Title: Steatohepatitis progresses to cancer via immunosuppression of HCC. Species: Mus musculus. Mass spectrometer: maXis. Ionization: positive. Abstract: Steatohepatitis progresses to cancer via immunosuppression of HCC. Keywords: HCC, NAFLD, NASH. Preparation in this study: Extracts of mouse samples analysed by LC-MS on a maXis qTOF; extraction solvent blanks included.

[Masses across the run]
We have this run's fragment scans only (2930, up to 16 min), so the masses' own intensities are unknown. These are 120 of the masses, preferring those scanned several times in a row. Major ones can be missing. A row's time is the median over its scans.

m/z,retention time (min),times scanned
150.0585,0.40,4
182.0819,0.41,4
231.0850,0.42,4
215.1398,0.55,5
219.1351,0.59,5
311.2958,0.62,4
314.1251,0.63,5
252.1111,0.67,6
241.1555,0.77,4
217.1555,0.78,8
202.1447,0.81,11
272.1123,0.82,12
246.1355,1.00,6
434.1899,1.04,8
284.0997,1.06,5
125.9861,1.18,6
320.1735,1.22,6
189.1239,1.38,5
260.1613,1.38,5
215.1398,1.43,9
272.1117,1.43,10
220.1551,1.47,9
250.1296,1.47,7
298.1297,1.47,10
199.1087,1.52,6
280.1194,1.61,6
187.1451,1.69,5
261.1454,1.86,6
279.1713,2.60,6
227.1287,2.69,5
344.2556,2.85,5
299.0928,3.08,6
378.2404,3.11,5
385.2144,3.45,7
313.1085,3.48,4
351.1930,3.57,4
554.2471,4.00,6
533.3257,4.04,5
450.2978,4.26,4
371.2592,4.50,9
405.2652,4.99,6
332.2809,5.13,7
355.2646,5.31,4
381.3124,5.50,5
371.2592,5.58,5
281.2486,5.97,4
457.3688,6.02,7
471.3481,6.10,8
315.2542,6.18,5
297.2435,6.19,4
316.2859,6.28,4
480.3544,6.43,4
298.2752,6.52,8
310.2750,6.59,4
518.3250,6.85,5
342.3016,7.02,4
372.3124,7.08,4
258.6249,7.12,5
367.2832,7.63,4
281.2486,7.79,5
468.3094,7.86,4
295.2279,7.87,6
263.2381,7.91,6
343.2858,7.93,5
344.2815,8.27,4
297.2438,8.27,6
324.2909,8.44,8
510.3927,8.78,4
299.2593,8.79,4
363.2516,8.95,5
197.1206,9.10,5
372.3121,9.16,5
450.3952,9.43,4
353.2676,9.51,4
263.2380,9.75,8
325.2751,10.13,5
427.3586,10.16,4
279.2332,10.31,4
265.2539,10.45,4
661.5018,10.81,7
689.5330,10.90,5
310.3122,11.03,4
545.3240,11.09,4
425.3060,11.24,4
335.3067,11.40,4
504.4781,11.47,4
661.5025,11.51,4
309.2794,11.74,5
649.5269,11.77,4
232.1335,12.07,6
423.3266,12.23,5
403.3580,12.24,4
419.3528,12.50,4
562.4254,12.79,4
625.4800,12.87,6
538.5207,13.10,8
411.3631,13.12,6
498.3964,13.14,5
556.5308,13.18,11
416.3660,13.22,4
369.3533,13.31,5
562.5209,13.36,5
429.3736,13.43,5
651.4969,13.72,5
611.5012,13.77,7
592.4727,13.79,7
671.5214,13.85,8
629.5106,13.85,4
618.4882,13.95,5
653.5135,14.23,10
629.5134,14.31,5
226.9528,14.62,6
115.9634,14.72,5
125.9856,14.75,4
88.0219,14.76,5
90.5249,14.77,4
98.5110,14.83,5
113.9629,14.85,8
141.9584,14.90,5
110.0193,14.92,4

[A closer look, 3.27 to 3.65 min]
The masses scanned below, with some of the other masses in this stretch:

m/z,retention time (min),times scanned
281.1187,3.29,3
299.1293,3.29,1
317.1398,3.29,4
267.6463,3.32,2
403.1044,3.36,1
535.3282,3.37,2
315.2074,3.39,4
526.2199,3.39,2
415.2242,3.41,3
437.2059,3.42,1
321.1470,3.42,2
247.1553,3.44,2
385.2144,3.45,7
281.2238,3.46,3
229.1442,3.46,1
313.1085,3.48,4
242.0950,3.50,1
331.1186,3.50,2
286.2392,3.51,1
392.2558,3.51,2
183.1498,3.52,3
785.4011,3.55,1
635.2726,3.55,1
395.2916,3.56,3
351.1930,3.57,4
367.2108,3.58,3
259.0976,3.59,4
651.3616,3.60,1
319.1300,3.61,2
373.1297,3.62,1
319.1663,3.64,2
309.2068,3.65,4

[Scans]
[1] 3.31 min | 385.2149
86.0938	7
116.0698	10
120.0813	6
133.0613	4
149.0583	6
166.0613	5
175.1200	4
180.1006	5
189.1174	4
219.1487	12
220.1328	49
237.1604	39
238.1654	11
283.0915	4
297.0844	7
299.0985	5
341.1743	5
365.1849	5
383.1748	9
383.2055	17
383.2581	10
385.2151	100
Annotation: Small ions: 120.0813 C8H10N+, 116.0698 C5H10NO2+.

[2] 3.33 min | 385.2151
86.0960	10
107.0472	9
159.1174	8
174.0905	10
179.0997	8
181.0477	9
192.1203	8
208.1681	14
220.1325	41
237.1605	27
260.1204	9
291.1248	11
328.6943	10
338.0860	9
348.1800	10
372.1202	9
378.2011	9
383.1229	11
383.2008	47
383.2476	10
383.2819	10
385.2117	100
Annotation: Tentative composition C22H29N2O4+. A better scan would help confirm this.

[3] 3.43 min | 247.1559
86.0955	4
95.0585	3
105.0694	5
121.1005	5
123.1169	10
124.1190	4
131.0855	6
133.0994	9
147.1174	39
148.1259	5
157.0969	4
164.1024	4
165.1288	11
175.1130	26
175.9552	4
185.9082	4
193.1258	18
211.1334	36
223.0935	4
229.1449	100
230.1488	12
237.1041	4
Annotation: Tentative composition C12H23O5+. A better scan would help confirm this.

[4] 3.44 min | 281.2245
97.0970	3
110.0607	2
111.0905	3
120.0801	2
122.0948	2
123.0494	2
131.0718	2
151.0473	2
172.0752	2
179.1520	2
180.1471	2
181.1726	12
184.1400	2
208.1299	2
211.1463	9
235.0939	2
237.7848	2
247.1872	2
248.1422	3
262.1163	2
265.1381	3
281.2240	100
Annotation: Small ions: 110.0607 C6H8NO+.

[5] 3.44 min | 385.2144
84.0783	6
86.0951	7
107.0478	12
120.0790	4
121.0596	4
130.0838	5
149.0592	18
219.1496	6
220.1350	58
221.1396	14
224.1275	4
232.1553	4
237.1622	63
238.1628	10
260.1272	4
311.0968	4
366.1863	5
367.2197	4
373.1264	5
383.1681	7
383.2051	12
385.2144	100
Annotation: Tentative composition C22H29N2O4+. A better scan would help confirm this.

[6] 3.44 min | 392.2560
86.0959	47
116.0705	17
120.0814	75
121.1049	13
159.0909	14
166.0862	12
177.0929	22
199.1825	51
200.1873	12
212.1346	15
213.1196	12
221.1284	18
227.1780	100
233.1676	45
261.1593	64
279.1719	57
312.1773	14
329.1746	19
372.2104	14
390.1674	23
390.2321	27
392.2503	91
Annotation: Small ions: 159.0909 C10H11N2+, 120.0814 C8H10N+, 116.0705 C5H10NO2+, 86.0959 C5H12N+. Ranked ion formulas (unconfirmed): C21H34N3O4+, score 0.16.

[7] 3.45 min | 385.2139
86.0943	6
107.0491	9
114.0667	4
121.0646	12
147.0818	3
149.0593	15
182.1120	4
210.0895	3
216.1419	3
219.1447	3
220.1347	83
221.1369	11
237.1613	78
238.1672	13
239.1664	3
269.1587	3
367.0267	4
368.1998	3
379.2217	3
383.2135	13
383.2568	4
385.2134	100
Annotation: Tentative composition C22H29N2O4+. A better scan would help confirm this.

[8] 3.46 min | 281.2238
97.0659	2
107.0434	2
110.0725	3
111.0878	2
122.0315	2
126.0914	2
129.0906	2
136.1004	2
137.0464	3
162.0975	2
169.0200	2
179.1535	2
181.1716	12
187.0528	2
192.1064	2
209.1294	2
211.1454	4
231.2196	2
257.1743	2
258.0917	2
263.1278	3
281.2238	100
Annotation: Small ions: 126.0914 C7H12NO+.

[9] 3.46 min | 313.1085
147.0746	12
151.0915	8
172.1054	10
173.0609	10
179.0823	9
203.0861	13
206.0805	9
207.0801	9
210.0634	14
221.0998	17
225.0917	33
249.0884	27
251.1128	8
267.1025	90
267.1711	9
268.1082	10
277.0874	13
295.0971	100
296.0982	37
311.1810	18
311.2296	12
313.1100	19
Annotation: Ion formula C18H17O5+; adduct and structure open. A better scan would help confirm this.
Fragment ions:
  313.1100 precursor
  295.0971 C18H15O4+ (H2O lost)
  267.1025 C17H15O3+ (CH2O2 lost)
  225.0917 C15H13O2+ (C3H4O3 lost)
  207.0801 C15H11O+
  203.0861 C16H11+

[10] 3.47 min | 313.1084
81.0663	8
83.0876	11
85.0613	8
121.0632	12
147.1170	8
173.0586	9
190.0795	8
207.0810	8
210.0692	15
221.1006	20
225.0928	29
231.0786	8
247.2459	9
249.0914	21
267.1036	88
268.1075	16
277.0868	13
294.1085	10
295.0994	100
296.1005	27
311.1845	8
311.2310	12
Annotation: Ion formula C18H17O5+; adduct and structure open. A better scan would help confirm this.

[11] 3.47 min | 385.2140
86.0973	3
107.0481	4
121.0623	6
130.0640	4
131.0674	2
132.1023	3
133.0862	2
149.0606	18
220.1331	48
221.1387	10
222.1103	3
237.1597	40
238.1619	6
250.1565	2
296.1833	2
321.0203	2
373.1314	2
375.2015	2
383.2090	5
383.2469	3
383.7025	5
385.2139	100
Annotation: Tentative composition C22H29N2O4+. A better scan would help confirm this.
Fragment ions:
  385.2139 precursor
  237.1597 C13H21N2O2+
  220.1331 C13H18NO2+
  132.1023 C6H14NO2+
  107.0481 C7H7O+
  86.0973 C5H12N+

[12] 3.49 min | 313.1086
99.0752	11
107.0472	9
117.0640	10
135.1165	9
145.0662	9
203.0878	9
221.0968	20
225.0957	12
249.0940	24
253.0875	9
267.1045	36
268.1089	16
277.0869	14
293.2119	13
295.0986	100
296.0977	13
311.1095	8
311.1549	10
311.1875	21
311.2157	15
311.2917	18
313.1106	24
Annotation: Ion formula C18H17O5+; adduct and structure open.

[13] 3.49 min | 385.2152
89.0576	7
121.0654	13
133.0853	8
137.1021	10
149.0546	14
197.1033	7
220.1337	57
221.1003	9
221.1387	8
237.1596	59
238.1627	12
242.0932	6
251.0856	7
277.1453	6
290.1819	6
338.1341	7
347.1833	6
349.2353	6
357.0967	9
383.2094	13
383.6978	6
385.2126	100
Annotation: Tentative composition C22H29N2O4+. A better scan would help confirm this.
Fragment ions:
  385.2126 precursor
  277.1453 C19H19NO+•
  242.0932 C15H14O3+•
  237.1596 C13H21N2O2+
  220.1337 C13H18NO2+
  149.0546 C4H9N2O4+
  121.0654 C8H9O+

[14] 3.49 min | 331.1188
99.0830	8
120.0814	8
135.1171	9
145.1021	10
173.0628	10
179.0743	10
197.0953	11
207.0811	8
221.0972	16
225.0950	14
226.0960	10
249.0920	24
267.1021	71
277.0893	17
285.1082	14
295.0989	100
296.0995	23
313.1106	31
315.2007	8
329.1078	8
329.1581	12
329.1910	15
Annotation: Ion formula C18H19O6+; adduct and structure open.

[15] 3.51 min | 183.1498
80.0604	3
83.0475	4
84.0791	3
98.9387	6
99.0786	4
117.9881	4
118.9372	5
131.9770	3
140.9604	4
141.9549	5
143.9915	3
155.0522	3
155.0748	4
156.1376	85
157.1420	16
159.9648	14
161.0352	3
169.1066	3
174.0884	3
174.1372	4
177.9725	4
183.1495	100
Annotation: Ion C10H19N2O+, likely [M+H]+ of C10H18N2O; structure open. A better scan would help confirm this.
Fragment ions:
  183.1495 precursor
  156.1376 C9H18NO+ (HCN lost)

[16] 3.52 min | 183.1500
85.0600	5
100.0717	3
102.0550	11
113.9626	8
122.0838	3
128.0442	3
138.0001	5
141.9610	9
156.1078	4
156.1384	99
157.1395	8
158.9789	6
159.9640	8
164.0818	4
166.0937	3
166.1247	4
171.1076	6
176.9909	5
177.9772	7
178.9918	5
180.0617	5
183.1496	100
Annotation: Ion C10H19N2O+, likely [M+H]+ of C10H18N2O; structure open.
Fragment ions:
  183.1496 precursor
  156.1384 C9H18NO+ (HCN lost)

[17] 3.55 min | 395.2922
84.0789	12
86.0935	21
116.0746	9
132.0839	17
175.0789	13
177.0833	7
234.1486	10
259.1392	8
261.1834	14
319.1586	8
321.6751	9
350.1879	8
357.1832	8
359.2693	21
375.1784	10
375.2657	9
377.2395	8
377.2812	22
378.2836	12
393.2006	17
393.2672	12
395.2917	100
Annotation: Tentative composition C22H39N2O4+.

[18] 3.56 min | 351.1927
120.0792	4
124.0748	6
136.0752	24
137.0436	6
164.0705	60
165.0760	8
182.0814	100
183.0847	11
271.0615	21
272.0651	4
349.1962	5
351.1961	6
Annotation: Ion C18H27N2O5+, likely [M+H]+ of C18H26N2O5; structure open. A better scan would help confirm this.
Fragment ions:
  182.0814 C9H12NO3+
  164.0705 C9H10NO2+
  137.0436 C4H9O5+
  136.0752 C8H10NO+
  124.0748 C7H10NO+

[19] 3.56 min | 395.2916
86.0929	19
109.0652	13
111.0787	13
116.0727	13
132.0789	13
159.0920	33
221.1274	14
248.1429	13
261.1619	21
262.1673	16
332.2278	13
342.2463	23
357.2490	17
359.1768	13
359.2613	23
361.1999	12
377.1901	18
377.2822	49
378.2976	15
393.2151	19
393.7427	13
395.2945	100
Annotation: Small ions: 109.0652 C7H9O+.

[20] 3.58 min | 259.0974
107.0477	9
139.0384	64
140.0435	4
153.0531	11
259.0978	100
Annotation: Ion formula C15H15O4+; adduct and structure open. A better scan would help confirm this.
Fragment ions:
  259.0978 precursor
  139.0384 C7H7O3+

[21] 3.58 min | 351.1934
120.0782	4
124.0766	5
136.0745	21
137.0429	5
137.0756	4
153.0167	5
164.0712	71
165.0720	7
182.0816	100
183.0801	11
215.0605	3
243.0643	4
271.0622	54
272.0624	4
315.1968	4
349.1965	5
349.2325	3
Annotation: Ion C18H27N2O5+, likely [M+H]+ of C18H26N2O5; structure open. A better scan would help confirm this.
Fragment ions:
  183.0801 C13H11O+
  182.0816 C9H12NO3+
  164.0712 C9H10NO2+

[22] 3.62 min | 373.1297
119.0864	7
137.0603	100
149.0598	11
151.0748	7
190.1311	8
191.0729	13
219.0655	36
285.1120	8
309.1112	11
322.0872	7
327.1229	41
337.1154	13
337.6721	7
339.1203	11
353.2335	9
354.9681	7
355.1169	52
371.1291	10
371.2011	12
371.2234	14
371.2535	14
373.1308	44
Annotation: Ion formula C20H21O7+; adduct and structure open.
Structure candidates for C20H20O7 [M+H]+, most likely first:
  COc1cc(O)cc(C2OC(=O)C3C(c4cc(O)cc(OC)c4)OCC23)c1: 20%
  COc1cc(CC2C(=O)OCC2c2cc(OC)c3c(c2)OCO3)ccc1O: 7%
  none of these: 73%
Fragment ions:
  373.1308 precursor
  355.1169 C20H19O6+ (H2O lost)
  327.1229 C19H19O5+ (CH2O2 lost)
  309.1112 C19H17O4+ (CH2O2 + H2O lost)
  285.1120 C17H17O4+ (C3H4O3 lost)
  219.0655 C12H11O4+
  151.0748 C9H11O2+
  149.0598 C9H9O2+
  137.0603 C8H9O2+
  119.0864 C9H11+

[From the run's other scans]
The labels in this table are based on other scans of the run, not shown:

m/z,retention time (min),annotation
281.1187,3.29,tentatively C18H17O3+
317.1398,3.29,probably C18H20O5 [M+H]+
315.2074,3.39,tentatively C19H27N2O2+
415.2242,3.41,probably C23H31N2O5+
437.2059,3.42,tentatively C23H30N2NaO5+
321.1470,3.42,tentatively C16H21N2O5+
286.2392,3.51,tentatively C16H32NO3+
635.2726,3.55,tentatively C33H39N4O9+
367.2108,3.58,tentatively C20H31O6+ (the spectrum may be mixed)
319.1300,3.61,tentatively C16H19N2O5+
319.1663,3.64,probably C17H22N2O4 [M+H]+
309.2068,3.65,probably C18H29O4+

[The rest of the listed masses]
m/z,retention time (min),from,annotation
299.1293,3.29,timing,probably [M+H-H2O]+ of the molecule that gives 317.1398 (C18H20O5)
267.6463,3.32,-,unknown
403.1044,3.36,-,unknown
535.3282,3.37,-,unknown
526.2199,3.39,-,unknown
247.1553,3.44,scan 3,tentatively C12H23O5+
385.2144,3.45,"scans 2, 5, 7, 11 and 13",tentatively C22H29N2O4+
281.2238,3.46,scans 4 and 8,unknown
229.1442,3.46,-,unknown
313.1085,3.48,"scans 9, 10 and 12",probably C18H17O5+
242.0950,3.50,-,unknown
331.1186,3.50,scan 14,probably C18H19O6+
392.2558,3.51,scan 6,unknown
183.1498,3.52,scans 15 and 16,probably C10H18N2O [M+H]+
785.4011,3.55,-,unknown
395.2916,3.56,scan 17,tentatively C22H39N2O4+
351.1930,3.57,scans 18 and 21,probably C18H26N2O5 [M+H]+
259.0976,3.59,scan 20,probably C15H15O4+
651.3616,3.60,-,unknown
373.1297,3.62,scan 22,C20H21O7+

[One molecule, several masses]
- At 3.29 min, 2 masses probably come from one molecule, C18H20O5: 317.1398 [M+H]+ and 299.1293 [M+H-H2O]+.